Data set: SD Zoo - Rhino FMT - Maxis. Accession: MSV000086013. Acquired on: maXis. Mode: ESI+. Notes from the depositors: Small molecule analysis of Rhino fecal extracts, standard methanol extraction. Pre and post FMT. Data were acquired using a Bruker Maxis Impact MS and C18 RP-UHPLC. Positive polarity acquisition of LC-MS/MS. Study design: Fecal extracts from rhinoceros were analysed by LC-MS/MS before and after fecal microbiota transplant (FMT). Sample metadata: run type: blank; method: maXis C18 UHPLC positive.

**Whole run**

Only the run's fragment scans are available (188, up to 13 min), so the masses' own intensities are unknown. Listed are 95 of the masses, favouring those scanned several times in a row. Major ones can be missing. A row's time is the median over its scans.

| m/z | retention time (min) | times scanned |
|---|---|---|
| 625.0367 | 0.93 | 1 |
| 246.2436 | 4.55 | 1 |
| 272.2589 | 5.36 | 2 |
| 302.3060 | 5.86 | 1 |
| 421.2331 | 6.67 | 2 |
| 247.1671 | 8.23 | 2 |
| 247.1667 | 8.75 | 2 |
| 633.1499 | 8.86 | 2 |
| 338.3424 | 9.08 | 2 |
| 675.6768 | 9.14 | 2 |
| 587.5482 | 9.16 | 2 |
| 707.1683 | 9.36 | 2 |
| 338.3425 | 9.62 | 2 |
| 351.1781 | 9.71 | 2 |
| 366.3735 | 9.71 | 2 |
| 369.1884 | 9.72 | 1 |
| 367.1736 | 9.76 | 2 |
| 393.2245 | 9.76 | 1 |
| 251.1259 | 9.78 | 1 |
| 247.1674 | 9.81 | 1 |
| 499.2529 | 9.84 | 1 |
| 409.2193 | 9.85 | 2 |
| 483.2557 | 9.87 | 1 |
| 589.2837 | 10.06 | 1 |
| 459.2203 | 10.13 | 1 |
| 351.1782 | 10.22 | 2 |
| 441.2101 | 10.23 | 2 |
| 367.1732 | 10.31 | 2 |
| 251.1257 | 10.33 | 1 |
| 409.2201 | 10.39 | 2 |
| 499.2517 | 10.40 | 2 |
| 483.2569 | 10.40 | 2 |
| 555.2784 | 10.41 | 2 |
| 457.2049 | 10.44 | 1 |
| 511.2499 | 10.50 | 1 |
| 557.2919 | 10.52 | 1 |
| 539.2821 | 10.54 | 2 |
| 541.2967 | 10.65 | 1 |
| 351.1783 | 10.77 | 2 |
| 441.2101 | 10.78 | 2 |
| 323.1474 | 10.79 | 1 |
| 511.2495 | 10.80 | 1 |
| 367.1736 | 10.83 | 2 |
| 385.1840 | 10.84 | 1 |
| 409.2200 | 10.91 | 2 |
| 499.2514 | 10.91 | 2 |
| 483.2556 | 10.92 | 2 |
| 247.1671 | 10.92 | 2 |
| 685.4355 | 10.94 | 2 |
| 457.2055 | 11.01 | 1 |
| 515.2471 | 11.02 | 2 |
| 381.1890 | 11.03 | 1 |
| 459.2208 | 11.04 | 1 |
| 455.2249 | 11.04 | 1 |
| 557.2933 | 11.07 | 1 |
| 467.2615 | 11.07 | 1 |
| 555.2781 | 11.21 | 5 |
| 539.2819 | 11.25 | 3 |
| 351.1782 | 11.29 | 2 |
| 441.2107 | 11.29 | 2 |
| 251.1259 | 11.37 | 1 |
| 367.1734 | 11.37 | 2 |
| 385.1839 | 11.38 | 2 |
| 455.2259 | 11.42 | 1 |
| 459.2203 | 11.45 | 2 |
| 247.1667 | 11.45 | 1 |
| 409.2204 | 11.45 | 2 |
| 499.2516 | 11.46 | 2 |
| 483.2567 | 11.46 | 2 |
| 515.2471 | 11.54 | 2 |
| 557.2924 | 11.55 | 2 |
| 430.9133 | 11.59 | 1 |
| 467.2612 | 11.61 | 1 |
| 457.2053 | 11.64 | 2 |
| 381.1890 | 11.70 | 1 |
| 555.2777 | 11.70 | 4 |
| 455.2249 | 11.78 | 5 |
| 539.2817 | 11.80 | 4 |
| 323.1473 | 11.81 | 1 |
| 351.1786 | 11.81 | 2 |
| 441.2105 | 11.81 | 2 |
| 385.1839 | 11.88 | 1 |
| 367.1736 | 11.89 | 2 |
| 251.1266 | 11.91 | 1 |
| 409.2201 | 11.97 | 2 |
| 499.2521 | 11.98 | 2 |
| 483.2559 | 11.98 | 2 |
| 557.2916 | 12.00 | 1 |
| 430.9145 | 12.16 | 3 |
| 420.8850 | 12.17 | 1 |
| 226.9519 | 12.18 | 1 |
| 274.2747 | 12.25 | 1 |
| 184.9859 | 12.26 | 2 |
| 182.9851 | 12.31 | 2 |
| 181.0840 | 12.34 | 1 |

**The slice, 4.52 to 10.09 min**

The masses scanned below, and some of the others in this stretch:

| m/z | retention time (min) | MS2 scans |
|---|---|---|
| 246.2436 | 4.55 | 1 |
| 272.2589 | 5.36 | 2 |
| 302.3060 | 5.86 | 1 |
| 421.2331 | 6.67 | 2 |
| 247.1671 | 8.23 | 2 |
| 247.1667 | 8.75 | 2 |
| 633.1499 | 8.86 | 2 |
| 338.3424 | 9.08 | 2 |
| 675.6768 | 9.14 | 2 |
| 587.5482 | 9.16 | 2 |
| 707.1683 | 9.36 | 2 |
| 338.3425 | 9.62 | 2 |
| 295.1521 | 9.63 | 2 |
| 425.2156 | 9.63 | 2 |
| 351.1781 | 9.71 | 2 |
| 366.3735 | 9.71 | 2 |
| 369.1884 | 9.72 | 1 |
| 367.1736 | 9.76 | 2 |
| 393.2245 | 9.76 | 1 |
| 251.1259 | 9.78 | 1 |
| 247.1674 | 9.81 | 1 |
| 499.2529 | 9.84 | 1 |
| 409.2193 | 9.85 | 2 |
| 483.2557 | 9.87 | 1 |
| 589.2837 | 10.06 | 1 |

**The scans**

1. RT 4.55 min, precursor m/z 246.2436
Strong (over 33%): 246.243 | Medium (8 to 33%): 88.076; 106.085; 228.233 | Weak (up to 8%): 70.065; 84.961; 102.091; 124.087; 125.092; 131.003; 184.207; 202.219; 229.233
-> Composition C14H32NO2+; not identified further.
Annotated peaks:
  m/z 184.207 C12H26N+ loss of C2H6O2
  m/z 228.233 C14H30NO+ loss of H2O
  m/z 246.243 C14H32NO2+ (precursor)

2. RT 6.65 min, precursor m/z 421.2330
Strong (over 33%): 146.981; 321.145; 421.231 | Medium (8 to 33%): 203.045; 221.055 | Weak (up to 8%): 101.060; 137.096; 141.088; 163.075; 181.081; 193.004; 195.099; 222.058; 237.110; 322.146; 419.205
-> Ion C18H39NaO7P+, likely [M+Na]+ of C18H39O7P; structure open. Class: Organic phosphoric acids and derivatives.
Possible structures for C18H39O7P [M+Na]+ (probability):
  Tri(butoxyethyl)phosphate, CCCCOCCOP(=O)(OCCOCCCC)OCCOCCCC (17%)
  other (83%)
Annotated peaks:
  m/z 101.060 C5H9O2+
  m/z 137.096 C9H13O+
  m/z 141.088 C6H14NaO2+
  m/z 146.981 C2H5NaO4P+
  m/z 203.045 C6H13NaO4P+
  m/z 221.055 C6H15NaO5P+
  m/z 321.145 C12H27NaO6P+ loss of C6H12O
  m/z 421.231 C18H39NaO7P+ (precursor)

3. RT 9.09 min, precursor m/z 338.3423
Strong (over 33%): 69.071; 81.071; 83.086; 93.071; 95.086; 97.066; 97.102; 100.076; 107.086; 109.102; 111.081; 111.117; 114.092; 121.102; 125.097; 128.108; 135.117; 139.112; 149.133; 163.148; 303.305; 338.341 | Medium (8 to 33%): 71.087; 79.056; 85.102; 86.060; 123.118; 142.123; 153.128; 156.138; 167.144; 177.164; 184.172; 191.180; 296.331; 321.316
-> Composition C22H44NO+; not identified further. Class: Fatty Acyls.
Annotated peaks:
  m/z 69.071 C5H9+
  m/z 71.087 C5H11+
  m/z 79.056 C6H7+
  m/z 81.071 C6H9+
  m/z 83.086 C6H11+
  m/z 85.102 C6H13+
  m/z 86.060 C4H8NO+
  m/z 93.071 C7H9+
  m/z 95.086 C7H11+
  m/z 97.066 C6H9O+
  m/z 97.102 C7H13+
  m/z 100.076 C5H10NO+
  m/z 107.086 C8H11+
  m/z 109.102 C8H13+
  m/z 111.081 C7H11O+
  m/z 111.117 C8H15+
  m/z 114.092 C6H12NO+
  m/z 121.102 C9H13+
  m/z 123.118 C9H15+
  m/z 125.097 C8H13O+
  m/z 128.108 C7H14NO+
  m/z 135.117 C10H15+
  m/z 139.112 C9H15O+ loss of C13H29N
  m/z 142.123 C8H16NO+ loss of C14H28
  m/z 149.133 C11H17+
  m/z 153.128 C10H17O+ loss of C12H27N
  m/z 156.138 C9H18NO+ loss of C13H26
  m/z 163.148 C12H19+
  m/z 167.144 C11H19O+ loss of C11H25N
  m/z 177.164 C13H21+
  m/z 296.331 C20H42N+ loss of C2H2O
  m/z 303.305 C22H39+ loss of H2O + NH3
  m/z 321.316 C22H41O+ loss of NH3
  m/z 338.341 C22H44NO+ (precursor)

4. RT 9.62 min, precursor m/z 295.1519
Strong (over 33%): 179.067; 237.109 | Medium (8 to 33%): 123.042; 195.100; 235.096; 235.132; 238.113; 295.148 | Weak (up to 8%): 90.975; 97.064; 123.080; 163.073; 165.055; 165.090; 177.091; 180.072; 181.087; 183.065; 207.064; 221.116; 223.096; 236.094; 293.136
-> Tentative composition C14H24NaO5+.
Possible structures for C14H24O5 [M+Na]+ (probability):
  1,2-bis[(4S)-2,2-dimethyl-1,3-dioxolan-4-yl]but-3-en-2-ol, C=CC(O)(CC1COC(C)(C)O1)C1COC(C)(C)O1 (16%)
  other (84%)
Annotated peaks:
  m/z 165.090 C8H14NaO2+ loss of C6H10O3
  m/z 235.096 C11H16NaO4+ loss of C3H8O

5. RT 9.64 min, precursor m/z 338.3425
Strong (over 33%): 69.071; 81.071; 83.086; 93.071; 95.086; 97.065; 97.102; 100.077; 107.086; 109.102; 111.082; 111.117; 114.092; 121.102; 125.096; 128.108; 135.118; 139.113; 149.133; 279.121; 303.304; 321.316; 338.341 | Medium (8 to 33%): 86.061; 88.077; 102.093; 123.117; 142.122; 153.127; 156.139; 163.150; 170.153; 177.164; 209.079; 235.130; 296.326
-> Ion C22H44NO+, likely [M+H]+ of C22H43NO; structure open. Class: Fatty Acyls.
Annotated peaks:
  m/z 69.071 C5H9+
  m/z 81.071 C6H9+
  m/z 83.086 C6H11+
  m/z 86.061 C4H8NO+
  m/z 88.077 C4H10NO+
  m/z 93.071 C7H9+
  m/z 95.086 C7H11+
  m/z 97.065 C6H9O+
  m/z 97.102 C7H13+
  m/z 100.077 C5H10NO+
  m/z 102.093 C5H12NO+
  m/z 107.086 C8H11+
  m/z 109.102 C8H13+
  m/z 111.082 C7H11O+
  m/z 111.117 C8H15+
  m/z 114.092 C6H12NO+
  m/z 121.102 C9H13+
  m/z 123.117 C9H15+
  m/z 125.096 C8H13O+
  m/z 128.108 C7H14NO+
  m/z 135.118 C10H15+
  m/z 139.113 C9H15O+ loss of C13H29N
  m/z 142.122 C8H16NO+ loss of C14H28
  m/z 149.133 C11H17+
  m/z 153.127 C10H17O+ loss of C12H27N
  m/z 156.139 C9H18NO+ loss of C13H26
  m/z 163.150 C12H19+
  m/z 177.164 C13H21+
  m/z 303.304 C22H39+ loss of H2O + NH3
  m/z 321.316 C22H41O+ loss of NH3
  m/z 338.341 C22H44NO+ (precursor)

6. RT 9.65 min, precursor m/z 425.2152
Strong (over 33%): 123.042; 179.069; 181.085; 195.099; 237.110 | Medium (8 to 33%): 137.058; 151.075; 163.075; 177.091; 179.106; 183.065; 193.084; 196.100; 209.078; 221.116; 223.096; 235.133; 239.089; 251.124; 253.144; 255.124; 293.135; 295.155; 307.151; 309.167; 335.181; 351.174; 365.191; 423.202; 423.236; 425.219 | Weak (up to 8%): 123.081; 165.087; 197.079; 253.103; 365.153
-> Ion C20H34NaO8+, likely [M+Na]+ of C20H34O8; structure open.
Annotated peaks:
  m/z 123.081 C8H11O+
  m/z 151.075 C9H11O2+
  m/z 179.106 C11H15O2+
  m/z 221.116 C11H18NaO3+
  m/z 239.089 C10H16NaO5+ loss of C10H18O3
  m/z 307.151 C15H24NaO5+ loss of C5H10O3
  m/z 309.167 C15H26NaO5+ loss of C5H8O3
  m/z 425.219 C20H34NaO8+ (precursor)

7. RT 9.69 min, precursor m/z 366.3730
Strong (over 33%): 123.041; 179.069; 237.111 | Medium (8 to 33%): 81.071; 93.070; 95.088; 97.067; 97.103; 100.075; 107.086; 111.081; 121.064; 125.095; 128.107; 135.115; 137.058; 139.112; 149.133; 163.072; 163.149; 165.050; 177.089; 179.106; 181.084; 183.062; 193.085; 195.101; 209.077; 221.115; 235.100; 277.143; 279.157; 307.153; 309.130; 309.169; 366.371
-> Small ions: 163.149 C12H19+, 149.133 C11H17+, 107.086 C8H11+, 97.103 C7H13+, 81.071 C6H9+.

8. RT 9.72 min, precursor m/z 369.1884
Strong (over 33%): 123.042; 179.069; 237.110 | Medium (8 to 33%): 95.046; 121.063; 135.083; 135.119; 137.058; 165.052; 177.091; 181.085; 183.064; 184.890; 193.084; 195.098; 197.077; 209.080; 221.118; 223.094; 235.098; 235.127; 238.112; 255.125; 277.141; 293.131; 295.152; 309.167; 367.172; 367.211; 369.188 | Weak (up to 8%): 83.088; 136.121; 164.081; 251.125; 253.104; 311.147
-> Tentative composition C17H30NaO7+. This ion alone may not settle the call.
Annotated peaks:
  m/z 95.046 C4H8NaO+
  m/z 135.119 C10H15+
  m/z 251.125 C12H20NaO4+ loss of C5H10O3
  m/z 253.104 C11H18NaO5+ loss of C6H12O2
  m/z 277.141 C14H22NaO4+ loss of C3H8O3
  m/z 309.167 C15H26NaO5+ loss of C2H4O2
  m/z 311.147 C14H24NaO6+ loss of C3H6O
  m/z 369.188 C17H30NaO7+ (precursor)

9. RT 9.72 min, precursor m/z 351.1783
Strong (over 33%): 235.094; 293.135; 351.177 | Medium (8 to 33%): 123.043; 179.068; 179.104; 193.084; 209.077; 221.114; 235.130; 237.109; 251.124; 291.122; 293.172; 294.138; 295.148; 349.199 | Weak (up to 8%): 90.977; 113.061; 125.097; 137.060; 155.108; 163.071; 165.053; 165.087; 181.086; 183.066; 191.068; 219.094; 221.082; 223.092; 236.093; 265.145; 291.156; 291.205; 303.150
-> Ion C17H28NaO6+, likely [M+Na]+ of C17H28O6; structure open.
Annotated peaks:
  m/z 113.061 C6H9O2+
  m/z 125.097 C8H13O+
  m/z 155.108 C9H15O2+ loss of C8H13NaO4
  m/z 179.104 C9H16NaO2+ loss of C8H12O4
  m/z 191.068 C9H12NaO3+ loss of C8H16O3
  m/z 221.114 C11H18NaO3+ loss of C6H10O3
  m/z 235.094 C11H16NaO4+ loss of C6H12O2
  m/z 251.124 C12H20NaO4+ loss of C5H8O2
  m/z 265.145 C15H21O4+
  m/z 291.122 C14H20NaO5+ loss of C3H8O
  m/z 291.156 C15H24NaO4+ loss of C2H4O2
  m/z 293.172 C15H26NaO4+ loss of C2H2O2
  m/z 351.177 C17H28NaO6+ (precursor)

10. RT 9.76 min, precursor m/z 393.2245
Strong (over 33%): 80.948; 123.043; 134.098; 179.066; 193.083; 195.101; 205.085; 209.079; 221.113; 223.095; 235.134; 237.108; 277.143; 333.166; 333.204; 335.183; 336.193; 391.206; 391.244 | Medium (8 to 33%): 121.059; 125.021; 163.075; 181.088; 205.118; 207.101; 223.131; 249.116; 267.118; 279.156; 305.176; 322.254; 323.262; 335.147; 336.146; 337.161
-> Tentative composition C20H34NaO6+. This spectrum alone may not be enough to confirm it.
Annotated peaks:
  m/z 125.021 C4H6NaO3+
  m/z 205.085 C10H14NaO3+ loss of C10H20O3
  m/z 223.131 C11H20NaO3+ loss of C9H14O3
  m/z 277.143 C14H22NaO4+ loss of C6H12O2
  m/z 279.156 C14H24NaO4+ loss of C6H10O2
  m/z 305.176 C18H25O4+
  m/z 333.166 C17H26NaO5+ loss of C3H8O
  m/z 333.204 C18H30NaO4+ loss of C2H4O2
  m/z 335.147 C16H24NaO6+ loss of C4H10
  m/z 335.183 C17H28NaO5+ loss of C3H6O

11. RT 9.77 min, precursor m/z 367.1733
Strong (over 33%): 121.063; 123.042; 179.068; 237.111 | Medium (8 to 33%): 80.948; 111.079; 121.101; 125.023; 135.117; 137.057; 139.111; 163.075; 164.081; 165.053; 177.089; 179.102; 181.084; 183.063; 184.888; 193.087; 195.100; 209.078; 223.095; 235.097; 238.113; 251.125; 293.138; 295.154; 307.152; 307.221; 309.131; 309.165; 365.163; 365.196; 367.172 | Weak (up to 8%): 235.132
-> Ion C17H28NaO7+, likely [M+Na]+ of C17H28O7; structure open. This scan alone may not settle the call.
Annotated peaks:
  m/z 111.079 C5H12NaO+
  m/z 121.101 C9H13+
  m/z 125.023 C6H5O3+
  m/z 135.117 C10H15+
  m/z 139.111 C7H16NaO+
  m/z 251.125 C12H20NaO4+ loss of C5H8O3
  m/z 307.152 C15H24NaO5+ loss of C2H4O2
  m/z 309.131 C14H22NaO6+ loss of C3H6O
  m/z 367.172 C17H28NaO7+ (precursor)

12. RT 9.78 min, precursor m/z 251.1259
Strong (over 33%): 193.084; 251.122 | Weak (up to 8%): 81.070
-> Tentative composition C12H20NaO4+. This scan alone may not settle the call.
Annotated peaks:
  m/z 81.070 C6H9+ loss of C6H11NaO4

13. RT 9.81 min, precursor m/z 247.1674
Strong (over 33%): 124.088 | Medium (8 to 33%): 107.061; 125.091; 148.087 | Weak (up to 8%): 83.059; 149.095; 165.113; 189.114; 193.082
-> Tentative composition C12H19N6+.
Annotated peaks:
  m/z 107.061 C6H7N2+ loss of C6H12N4
  m/z 124.088 C6H10N3+ loss of C6H9N3
  m/z 148.087 C8H10N3+ loss of C4H9N3
  m/z 165.113 C8H13N4+ loss of C4H6N2

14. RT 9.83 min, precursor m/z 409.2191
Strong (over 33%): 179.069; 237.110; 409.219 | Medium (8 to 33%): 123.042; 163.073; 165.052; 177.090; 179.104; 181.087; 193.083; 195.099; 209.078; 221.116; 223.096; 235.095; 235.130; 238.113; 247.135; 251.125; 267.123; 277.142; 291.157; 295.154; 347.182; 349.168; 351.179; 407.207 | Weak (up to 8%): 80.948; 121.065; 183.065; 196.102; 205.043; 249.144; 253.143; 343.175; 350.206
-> Tentative composition C20H34NaO7+. This scan alone may not settle the call.
Annotated peaks:
  m/z 179.104 C9H16NaO2+
  m/z 221.116 C11H18NaO3+ loss of C9H16O4
  m/z 235.095 C11H16NaO4+ loss of C9H18O3
  m/z 251.125 C12H20NaO4+ loss of C8H14O3
  m/z 277.142 C14H22NaO4+ loss of C6H12O3
  m/z 291.157 C15H24NaO4+ loss of C5H10O3
  m/z 347.182 C18H28NaO5+ loss of C2H6O2
  m/z 409.219 C20H34NaO7+ (precursor)

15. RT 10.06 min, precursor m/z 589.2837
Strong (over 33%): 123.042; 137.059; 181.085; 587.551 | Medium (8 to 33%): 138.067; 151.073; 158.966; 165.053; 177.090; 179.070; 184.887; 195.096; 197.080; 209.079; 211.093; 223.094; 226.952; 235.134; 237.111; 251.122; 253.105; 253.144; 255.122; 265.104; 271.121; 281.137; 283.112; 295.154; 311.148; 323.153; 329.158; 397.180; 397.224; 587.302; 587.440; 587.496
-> Tentative composition C24H41N6O11+. This spectrum alone may not be enough to confirm it.
Annotated peaks:
  m/z 138.067 C6H8N3O+

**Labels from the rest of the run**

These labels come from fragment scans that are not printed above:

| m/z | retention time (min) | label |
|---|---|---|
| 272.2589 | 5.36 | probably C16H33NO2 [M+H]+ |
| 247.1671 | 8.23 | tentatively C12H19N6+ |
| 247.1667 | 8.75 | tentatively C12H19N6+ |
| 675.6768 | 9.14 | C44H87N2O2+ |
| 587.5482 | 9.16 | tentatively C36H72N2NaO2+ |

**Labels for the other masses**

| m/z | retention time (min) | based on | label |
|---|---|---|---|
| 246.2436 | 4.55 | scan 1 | C14H32NO2+ |
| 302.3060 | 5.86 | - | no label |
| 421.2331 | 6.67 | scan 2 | probably C18H39O7P [M+Na]+ |
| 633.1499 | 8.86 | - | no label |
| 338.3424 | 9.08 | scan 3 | C22H44NO+ |
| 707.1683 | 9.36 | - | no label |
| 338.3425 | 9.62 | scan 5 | probably C22H43NO [M+H]+ |
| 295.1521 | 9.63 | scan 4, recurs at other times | tentatively C14H24NaO5+ (perhaps background, or a peak's tail) |
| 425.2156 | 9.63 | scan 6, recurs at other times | probably C20H34O8 [M+Na]+ (perhaps background, or a peak's tail) |
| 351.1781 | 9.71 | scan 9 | probably C17H28O6 [M+Na]+ |
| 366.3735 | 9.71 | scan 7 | no label |
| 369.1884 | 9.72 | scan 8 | tentatively C17H30NaO7+ |
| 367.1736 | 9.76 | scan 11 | probably C17H28O7 [M+Na]+ |
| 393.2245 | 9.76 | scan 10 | tentatively C20H34NaO6+ |
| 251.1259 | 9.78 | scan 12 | tentatively C12H20NaO4+ |
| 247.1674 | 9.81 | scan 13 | tentatively C12H19N6+ |
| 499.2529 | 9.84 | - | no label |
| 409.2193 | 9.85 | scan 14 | tentatively C20H34NaO7+ |
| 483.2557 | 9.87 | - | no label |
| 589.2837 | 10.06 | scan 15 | tentatively C24H41N6O11+ |